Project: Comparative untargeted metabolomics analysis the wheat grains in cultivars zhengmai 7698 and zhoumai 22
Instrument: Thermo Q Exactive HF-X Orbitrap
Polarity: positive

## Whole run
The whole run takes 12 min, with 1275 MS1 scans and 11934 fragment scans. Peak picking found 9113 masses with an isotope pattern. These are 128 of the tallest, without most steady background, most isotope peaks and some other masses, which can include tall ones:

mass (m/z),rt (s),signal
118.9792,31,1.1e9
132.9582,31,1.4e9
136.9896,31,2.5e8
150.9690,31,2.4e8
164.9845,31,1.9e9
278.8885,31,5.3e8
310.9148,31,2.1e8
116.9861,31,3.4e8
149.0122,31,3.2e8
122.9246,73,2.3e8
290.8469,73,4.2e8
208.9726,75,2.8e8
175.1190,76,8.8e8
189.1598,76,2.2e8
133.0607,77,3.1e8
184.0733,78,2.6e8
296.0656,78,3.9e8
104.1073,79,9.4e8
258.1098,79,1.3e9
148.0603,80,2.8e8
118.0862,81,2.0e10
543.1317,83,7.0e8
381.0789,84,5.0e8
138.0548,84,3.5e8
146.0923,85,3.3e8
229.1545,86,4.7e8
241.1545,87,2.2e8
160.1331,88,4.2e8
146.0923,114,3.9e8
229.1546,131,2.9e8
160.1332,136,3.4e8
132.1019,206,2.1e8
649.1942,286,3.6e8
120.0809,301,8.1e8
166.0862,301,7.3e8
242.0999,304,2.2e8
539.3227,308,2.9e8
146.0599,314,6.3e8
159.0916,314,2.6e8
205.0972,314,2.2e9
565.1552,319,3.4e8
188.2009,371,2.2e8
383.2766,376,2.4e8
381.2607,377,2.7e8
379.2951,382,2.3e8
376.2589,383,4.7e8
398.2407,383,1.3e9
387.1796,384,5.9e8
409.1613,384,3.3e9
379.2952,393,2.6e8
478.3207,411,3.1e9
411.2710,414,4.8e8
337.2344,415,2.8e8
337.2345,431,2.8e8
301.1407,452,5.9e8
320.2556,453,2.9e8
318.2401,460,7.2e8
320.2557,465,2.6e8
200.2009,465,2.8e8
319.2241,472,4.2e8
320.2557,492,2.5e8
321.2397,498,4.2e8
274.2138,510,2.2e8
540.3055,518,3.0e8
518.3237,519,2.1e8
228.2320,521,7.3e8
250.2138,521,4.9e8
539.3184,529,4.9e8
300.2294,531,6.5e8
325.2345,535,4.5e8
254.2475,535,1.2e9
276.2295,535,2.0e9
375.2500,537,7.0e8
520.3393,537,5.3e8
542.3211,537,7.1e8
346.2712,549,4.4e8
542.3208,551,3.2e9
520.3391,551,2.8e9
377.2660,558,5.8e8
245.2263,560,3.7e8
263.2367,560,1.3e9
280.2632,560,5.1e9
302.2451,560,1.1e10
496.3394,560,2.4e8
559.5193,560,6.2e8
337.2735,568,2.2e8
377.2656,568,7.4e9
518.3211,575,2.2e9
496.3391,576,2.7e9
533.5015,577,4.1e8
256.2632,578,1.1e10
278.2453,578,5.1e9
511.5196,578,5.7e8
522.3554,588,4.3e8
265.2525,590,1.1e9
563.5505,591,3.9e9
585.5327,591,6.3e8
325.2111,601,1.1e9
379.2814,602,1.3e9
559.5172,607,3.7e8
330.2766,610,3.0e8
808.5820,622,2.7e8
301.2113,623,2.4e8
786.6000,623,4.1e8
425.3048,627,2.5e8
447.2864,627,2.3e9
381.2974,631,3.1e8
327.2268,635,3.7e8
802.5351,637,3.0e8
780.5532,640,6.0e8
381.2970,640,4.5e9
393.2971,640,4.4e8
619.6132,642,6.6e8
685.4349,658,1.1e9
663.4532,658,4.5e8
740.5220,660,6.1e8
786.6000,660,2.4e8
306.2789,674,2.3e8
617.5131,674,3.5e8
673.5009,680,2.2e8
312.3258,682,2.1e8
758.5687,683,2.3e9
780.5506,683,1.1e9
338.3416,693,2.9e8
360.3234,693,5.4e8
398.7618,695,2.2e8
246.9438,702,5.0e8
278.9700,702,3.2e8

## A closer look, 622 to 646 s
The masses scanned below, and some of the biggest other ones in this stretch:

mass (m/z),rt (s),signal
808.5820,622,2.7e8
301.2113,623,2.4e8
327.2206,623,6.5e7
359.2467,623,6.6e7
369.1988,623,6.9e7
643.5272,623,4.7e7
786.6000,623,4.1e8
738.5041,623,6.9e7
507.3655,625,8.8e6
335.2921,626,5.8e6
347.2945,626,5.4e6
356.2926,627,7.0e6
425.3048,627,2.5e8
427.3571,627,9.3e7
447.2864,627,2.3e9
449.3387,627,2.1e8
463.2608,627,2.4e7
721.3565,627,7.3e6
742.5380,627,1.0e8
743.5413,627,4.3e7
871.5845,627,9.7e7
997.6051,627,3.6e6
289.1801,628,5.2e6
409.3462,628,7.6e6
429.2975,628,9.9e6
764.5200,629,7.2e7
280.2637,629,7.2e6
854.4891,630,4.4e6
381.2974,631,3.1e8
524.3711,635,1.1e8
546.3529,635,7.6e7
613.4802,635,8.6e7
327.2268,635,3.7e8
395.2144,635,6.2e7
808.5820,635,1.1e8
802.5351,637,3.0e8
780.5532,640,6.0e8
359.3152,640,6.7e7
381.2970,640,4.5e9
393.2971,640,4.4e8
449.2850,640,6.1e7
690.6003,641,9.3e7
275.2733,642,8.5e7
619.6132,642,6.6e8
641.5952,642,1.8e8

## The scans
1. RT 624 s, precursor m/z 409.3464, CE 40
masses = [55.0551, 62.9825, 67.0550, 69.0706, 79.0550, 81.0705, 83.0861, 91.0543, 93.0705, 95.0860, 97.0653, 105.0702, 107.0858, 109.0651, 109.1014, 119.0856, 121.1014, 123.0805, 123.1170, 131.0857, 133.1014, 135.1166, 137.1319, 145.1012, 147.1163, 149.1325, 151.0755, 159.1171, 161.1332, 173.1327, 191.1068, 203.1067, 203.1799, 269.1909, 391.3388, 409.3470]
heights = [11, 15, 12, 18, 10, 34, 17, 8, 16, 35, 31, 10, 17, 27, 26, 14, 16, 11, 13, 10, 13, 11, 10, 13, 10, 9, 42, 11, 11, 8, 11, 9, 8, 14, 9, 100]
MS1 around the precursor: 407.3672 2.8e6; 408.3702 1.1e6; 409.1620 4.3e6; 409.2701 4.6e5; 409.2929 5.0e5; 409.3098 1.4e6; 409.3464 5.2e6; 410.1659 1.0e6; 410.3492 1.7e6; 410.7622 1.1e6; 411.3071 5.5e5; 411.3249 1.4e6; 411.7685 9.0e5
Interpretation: Composition C29H45O+; not identified further. Another ion of the same compound would help confirm this. The spectrum may be mixed.
Peak formulas, by exact mass:
- 55.0551 C4H7+
- 67.0550 C5H7+
- 69.0706 C5H9+
- 79.0550 C6H7+
- 81.0705 C6H9+
- 83.0861 C6H11+
- 91.0543 C7H7+
- 93.0705 C7H9+
- 95.0860 C7H11+
- 97.0653 C6H9O+
- 105.0702 C8H9+
- 107.0858 C8H11+
- 109.0651 C7H9O+
- 109.1014 C8H13+
- 119.0856 C9H11+
- 121.1014 C9H13+
- 123.0805 C8H11O+
- 123.1170 C9H15+
- 131.0857 C10H11+
- 133.1014 C10H13+
- 135.1166 C10H15+
- 137.1319 C10H17+
- 145.1012 C11H13+
- 147.1163 C11H15+
- 149.1325 C11H17+
- 159.1171 C12H15+
- 161.1332 C12H17+
- 173.1327 C13H17+
- 203.1799 C15H23+
- 269.1909 C19H25O+ (loss of C10H20)
- 409.3470 precursor

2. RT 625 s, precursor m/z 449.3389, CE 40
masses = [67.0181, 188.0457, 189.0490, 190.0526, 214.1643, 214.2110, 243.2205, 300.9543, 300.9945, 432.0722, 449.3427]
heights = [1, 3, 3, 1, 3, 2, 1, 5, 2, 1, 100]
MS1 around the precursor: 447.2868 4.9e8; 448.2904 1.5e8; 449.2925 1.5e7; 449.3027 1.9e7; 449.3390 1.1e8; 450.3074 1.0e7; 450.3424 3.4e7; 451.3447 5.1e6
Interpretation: Composition C29H46NaO2+; not identified further. Another ion of the same compound would help confirm this.

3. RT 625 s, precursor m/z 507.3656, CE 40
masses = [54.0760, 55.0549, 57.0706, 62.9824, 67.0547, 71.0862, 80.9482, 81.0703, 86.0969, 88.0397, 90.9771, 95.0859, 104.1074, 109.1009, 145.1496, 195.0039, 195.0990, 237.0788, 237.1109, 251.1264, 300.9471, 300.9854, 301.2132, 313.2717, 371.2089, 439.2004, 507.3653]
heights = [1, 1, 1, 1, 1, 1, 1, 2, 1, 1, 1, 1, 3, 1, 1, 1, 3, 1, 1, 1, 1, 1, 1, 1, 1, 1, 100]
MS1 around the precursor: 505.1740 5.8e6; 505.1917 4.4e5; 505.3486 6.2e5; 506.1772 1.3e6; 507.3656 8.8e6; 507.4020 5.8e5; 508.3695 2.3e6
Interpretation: Fragments with one fitting formula: 109.1009 C8H13+, 104.1074 C5H14NO+, 95.0859 C7H11+, 88.0397 C3H6NO2+, 86.0969 C5H12N+, 81.0703 C6H9+, 71.0862 C5H11+, 67.0547 C5H7+, 57.0706 C4H9+, 55.0549 C4H7+. Often a marker: 104.1074 (choline), 86.0969 (leucine or isoleucine immonium); isomers are possible.

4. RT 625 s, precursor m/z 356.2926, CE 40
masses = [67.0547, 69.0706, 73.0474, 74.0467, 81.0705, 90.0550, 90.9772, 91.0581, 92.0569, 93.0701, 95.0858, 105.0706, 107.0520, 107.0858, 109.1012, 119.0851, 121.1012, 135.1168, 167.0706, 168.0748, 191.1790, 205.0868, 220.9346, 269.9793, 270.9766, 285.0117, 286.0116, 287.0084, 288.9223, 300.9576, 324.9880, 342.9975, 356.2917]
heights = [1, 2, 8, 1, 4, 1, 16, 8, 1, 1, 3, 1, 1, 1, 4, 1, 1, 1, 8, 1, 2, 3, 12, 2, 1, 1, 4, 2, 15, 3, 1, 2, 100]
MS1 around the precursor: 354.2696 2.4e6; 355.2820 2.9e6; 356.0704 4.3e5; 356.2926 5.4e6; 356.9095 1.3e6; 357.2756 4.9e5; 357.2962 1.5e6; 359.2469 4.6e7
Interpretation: Composition C22H39NNaO+; not identified further. Another ion of the same compound would help confirm this.

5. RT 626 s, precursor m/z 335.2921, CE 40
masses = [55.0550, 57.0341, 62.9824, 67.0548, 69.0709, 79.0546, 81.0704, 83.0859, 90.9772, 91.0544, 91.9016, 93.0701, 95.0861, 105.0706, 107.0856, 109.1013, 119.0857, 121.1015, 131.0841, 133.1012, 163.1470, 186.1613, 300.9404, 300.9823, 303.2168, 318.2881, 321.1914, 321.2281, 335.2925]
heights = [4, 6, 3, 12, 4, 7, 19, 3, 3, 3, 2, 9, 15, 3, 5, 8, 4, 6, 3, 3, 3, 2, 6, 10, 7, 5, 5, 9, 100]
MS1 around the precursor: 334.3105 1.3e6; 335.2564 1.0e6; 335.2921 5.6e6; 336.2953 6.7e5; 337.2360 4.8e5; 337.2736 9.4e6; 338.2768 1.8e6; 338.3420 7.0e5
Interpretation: Fragments with one fitting formula: 133.1012 C10H13+, 121.1015 C9H13+, 119.0857 C9H11+, 109.1013 C8H13+, 107.0856 C8H11+, 105.0706 C8H9+, 95.0861 C7H11+, 93.0701 C7H9+, 91.0544 C7H7+, 83.0859 C6H11+, 81.0704 C6H9+, 79.0546 C6H7+, 67.0548 C5H7+, 57.0341 C3H5O+, 55.0550 C4H7+. Often a marker: 91.0544 (benzyl or tropylium); isomers are possible.

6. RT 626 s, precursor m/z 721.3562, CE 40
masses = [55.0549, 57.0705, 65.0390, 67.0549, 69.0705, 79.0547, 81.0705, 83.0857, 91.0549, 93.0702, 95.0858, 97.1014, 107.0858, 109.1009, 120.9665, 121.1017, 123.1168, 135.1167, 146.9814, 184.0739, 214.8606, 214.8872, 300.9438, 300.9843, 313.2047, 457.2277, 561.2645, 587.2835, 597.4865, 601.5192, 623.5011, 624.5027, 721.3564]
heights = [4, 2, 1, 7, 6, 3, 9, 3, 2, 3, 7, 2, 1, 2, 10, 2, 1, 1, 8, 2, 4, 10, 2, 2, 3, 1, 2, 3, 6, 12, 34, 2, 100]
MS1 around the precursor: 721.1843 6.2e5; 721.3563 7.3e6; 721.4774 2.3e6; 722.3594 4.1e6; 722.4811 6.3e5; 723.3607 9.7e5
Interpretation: Likely formula C39H54O11 ([M+Na]+, ion C39H54NaO11+).

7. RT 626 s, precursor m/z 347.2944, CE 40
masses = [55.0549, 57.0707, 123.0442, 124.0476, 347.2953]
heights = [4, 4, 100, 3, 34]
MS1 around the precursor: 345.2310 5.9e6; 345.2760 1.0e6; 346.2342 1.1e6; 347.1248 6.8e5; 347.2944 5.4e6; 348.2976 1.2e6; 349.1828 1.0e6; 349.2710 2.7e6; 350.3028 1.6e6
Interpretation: Composition C23H39O2+; not identified further.
Peak formulas, by exact mass:
- 123.0442 C7H7O2+
- 347.2953 precursor

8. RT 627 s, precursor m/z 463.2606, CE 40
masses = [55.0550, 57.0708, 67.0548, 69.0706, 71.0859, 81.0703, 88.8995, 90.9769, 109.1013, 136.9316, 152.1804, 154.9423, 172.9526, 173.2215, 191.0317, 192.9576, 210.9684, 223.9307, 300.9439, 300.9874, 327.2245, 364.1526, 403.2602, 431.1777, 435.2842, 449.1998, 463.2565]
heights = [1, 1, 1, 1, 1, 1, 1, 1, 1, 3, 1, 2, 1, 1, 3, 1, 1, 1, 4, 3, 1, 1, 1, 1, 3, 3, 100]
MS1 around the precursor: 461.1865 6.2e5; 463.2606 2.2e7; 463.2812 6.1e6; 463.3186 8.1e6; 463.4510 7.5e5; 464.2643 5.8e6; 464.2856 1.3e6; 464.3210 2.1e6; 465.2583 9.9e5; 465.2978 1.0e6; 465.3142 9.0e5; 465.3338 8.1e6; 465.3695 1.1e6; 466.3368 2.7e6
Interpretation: Fragments with one fitting formula: 109.1013 C8H13+, 81.0703 C6H9+, 71.0859 C5H11+, 69.0706 C5H9+, 67.0548 C5H7+, 55.0550 C4H7+.

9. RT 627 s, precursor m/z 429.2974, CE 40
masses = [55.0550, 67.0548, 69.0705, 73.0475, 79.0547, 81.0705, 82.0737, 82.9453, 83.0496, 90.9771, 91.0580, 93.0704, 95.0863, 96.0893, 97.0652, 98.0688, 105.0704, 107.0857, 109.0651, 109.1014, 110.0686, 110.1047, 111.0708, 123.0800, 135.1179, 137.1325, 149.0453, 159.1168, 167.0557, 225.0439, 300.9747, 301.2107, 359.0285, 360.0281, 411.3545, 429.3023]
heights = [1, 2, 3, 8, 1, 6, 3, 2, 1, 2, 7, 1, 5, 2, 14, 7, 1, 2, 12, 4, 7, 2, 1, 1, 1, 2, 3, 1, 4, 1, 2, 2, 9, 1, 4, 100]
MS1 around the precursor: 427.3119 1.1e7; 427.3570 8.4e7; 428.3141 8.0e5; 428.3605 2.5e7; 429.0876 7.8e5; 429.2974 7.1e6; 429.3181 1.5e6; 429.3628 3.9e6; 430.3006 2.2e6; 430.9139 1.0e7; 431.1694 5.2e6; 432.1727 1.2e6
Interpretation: Fragments with one fitting formula: 159.1168 C12H15+, 137.1325 C10H17+, 135.1179 C10H15+, 109.1014 C8H13+, 109.0651 C7H9O+, 107.0857 C8H11+, 105.0704 C8H9+, 97.0652 C6H9O+, 95.0863 C7H11+, 93.0704 C7H9+, 83.0496 C5H7O+, 81.0705 C6H9+, 79.0547 C6H7+, 69.0705 C5H9+, 67.0548 C5H7+, 55.0550 C4H7+.

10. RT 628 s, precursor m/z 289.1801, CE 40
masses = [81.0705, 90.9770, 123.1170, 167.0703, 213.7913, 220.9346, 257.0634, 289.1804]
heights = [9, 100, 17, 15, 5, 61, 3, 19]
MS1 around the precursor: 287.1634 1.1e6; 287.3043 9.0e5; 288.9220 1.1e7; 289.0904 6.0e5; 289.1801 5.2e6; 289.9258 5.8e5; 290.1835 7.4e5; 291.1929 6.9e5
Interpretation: Ion formula probably C18H25O3+. The call may need more than this one scan. Some main peaks are unassigned, so the spectrum may be mixed. The spectrum may be mixed.

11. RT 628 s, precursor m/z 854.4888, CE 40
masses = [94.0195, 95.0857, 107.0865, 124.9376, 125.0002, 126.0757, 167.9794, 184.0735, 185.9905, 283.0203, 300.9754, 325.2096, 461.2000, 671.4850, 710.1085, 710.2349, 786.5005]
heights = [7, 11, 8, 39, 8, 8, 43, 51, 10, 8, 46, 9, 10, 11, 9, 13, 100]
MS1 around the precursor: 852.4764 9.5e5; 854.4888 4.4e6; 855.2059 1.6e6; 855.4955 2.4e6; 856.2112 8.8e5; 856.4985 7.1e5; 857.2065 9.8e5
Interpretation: Fragments with one fitting formula: 107.0865 C8H11+, 95.0857 C7H11+.

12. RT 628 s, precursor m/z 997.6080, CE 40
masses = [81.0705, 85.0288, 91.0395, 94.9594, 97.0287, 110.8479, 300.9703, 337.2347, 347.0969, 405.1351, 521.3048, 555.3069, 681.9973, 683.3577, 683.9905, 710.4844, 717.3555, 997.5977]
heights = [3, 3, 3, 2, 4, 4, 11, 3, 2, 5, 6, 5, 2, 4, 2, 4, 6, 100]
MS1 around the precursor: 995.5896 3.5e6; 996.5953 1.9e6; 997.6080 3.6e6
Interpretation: Fragments with one fitting formula: 97.0287 C5H5O2+, 91.0395 C3H7O3+, 85.0288 C4H5O2+, 81.0705 C6H9+.

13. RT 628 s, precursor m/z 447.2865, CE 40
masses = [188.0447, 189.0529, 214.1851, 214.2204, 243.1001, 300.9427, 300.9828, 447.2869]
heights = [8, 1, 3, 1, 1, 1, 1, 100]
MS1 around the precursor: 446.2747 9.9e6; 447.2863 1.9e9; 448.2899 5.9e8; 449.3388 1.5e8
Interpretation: Likely formula C28H40O3 ([M+Na]+, ion C28H40NaO3+). Likely class: Prenol lipids. Another ion of the same compound would help confirm this.
Peak formulas, by exact mass:
- 188.0447 C9H9NaO3+•
- 189.0529 C9H10NaO3+
- 243.1001 C13H16NaO3+
- 447.2869 precursor

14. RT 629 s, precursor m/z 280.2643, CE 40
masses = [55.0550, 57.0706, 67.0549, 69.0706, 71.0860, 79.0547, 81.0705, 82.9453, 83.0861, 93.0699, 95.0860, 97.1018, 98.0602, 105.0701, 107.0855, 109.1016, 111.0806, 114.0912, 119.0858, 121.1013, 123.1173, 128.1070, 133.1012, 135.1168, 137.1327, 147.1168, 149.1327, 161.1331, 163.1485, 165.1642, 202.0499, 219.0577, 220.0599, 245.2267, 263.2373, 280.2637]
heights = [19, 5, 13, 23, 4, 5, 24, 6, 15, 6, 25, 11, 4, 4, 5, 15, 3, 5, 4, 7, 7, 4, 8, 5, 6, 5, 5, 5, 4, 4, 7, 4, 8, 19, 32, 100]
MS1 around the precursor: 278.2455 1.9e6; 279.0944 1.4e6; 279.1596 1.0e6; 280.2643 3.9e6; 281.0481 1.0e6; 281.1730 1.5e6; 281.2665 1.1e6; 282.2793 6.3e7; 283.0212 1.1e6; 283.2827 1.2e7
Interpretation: Composition C18H34NO+; not identified further. Likely class: Fatty Acyls. May be an in-source fragment.
Peak formulas, by exact mass:
- 55.0550 C4H7+
- 57.0706 C4H9+
- 67.0549 C5H7+
- 69.0706 C5H9+
- 71.0860 C5H11+
- 79.0547 C6H7+
- 81.0705 C6H9+ (loss of C12H25NO)
- 83.0861 C6H11+ (loss of C12H23NO)
- 93.0699 C7H9+ (loss of C11H25NO)
- 95.0860 C7H11+ (loss of C11H23NO)
- 97.1018 C7H13+ (loss of C11H21NO)
- 98.0602 C5H8NO+ (loss of C13H26)
- 105.0701 C8H9+
- 107.0855 C8H11+ (loss of C10H23NO)
- 109.1016 C8H13+ (loss of C10H21NO)
- 111.0806 C7H11O+ (loss of C11H23N)
- 114.0912 C6H12NO+ (loss of C12H22)
- 119.0858 C9H11+
- 121.1013 C9H13+ (loss of C9H21NO)
- 123.1173 C9H15+ (loss of C9H19NO)
- 128.1070 C7H14NO+ (loss of C11H20)
- 133.1012 C10H13+
- 135.1168 C10H15+ (loss of C8H19NO)
- 137.1327 C10H17+ (loss of C8H17NO)
- 147.1168 C11H15+
- 149.1327 C11H17+ (loss of C7H17NO)
- 163.1485 C12H19+ (loss of C6H15NO)
- 165.1642 C12H21+ (loss of C6H13NO)
- 245.2267 C18H29+ (loss of H2O + NH3)
- 263.2373 C18H31O+ (loss of NH3)
- 280.2637 precursor

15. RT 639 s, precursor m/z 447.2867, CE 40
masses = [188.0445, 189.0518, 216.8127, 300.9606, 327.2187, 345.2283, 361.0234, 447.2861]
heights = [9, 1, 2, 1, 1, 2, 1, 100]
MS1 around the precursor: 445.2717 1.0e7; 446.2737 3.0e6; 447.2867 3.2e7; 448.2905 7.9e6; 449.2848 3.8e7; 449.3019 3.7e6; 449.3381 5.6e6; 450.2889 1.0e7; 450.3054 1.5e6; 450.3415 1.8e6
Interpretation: Likely formula C28H40O3 ([M+Na]+, ion C28H40NaO3+). Likely class: Prenol lipids. A better scan would help confirm this.
Peak formulas, by exact mass:
- 188.0445 C9H9NaO3+•
- 189.0518 C9H10NaO3+
- 447.2861 precursor
Candidates for C28H40O3 [M+Na]+, with the chance of each:
- COC1=CC(=O)C(C)=C(CC=C(C)CCC=C(C)CCC=C(C)CCC=C(C)C)C1=O: 0.19
- something else: 0.81

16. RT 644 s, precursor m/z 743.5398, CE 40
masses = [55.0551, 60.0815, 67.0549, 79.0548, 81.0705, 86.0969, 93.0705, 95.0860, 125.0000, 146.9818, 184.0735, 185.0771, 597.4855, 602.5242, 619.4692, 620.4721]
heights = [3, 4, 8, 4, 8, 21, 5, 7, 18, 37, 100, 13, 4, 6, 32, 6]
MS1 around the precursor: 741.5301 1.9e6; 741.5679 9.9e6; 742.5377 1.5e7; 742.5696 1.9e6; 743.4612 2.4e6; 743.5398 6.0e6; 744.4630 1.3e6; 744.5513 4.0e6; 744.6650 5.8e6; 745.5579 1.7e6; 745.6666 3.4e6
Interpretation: Ion formula probably C41H77NO8P+. The selected precursor is its M+1 isotope peak.

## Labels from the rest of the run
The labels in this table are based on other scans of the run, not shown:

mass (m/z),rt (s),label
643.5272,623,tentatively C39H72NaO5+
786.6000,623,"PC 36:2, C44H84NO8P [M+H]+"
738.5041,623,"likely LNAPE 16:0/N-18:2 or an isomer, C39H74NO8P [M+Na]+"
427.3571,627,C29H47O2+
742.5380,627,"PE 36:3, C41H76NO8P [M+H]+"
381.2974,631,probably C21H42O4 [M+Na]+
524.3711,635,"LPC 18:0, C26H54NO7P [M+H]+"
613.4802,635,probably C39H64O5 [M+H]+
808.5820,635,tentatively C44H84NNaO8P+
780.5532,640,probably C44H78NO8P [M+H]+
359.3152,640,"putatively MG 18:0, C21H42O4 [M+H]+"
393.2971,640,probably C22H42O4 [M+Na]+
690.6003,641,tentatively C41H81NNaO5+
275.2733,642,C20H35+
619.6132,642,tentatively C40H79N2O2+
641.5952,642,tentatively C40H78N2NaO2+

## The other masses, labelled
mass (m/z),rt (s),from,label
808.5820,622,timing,probably [M+Na]+ of the molecule that gives 786.6000 (PC 36:2)
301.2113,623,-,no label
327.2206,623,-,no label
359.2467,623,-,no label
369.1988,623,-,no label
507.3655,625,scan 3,no label
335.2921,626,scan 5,no label
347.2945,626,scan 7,C23H39O2+
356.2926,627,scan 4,probably C22H39NNaO+
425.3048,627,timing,probably [M+H]+ of the molecule that gives 447.2864 (C28H40O3)
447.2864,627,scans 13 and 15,probably C28H40O3 [M+Na]+
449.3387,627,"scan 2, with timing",probably [M+Na]+ of the molecule that gives 427.3571 (C29H46O2)
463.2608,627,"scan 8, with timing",probably [M+K]+ of the molecule that gives 447.2864 (C28H40O3)
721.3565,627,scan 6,probably C39H54O11 [M+Na]+
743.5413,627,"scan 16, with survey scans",probably an isotope peak of 742.5380
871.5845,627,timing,probably [2M+Na]+ of the molecule that gives 447.2864 (C28H40O3)
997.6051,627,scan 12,no label
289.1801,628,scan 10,tentatively C18H25O3+ (the spectrum may be mixed)
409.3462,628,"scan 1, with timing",probably [M+H-H2O]+ of the molecule that gives 427.3571 (C29H46O2)
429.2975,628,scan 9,no label
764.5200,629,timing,probably [M+Na]+ of the molecule that gives 742.5380 (PE 36:3)
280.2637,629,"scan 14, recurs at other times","C18H34NO+ (perhaps background, or a peak's tail)"
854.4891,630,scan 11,no label
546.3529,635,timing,probably [M+Na]+ of the molecule that gives 524.3711 (LPC 18:0)
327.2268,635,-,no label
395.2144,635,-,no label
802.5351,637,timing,probably [M+Na]+ of the molecule that gives 780.5532 (C44H78NO8P)
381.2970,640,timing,probably [M+Na]+ of the molecule that gives 359.3152 (putatively MG 18:0)
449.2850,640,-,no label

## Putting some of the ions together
- At 623 s, 2 masses probably come from one molecule, PC 36:2 (C44H84NO8P): 786.6000 [M+H]+ and 808.5820 [M+Na]+.
- At 627 s, 2 masses probably come from one molecule, PE 36:3 (C41H76NO8P): 742.5380 [M+H]+ and 764.5200 [M+Na]+.
- At 627 s, 4 masses probably come from one molecule, C28H40O3: 447.2864 [M+Na]+, 425.3048 [M+H]+, 463.2608 [M+K]+ and 871.5845 [2M+Na]+.
- At 627 s, 3 masses probably come from one molecule, C29H46O2: 427.3571 [M+H]+, 449.3387 [M+Na]+ and 409.3462 [M+H-H2O]+.
- At 635 s, 2 masses probably come from one molecule, LPC 18:0 (C26H54NO7P): 524.3711 [M+H]+ and 546.3529 [M+Na]+.
- At 640 s, 2 masses probably come from one molecule, C44H78NO8P: 780.5532 [M+H]+ and 802.5351 [M+Na]+.
- At 640 s, 2 masses probably come from one molecule, putatively MG 18:0 (C21H42O4): 359.3152 [M+H]+ and 381.2970 [M+Na]+.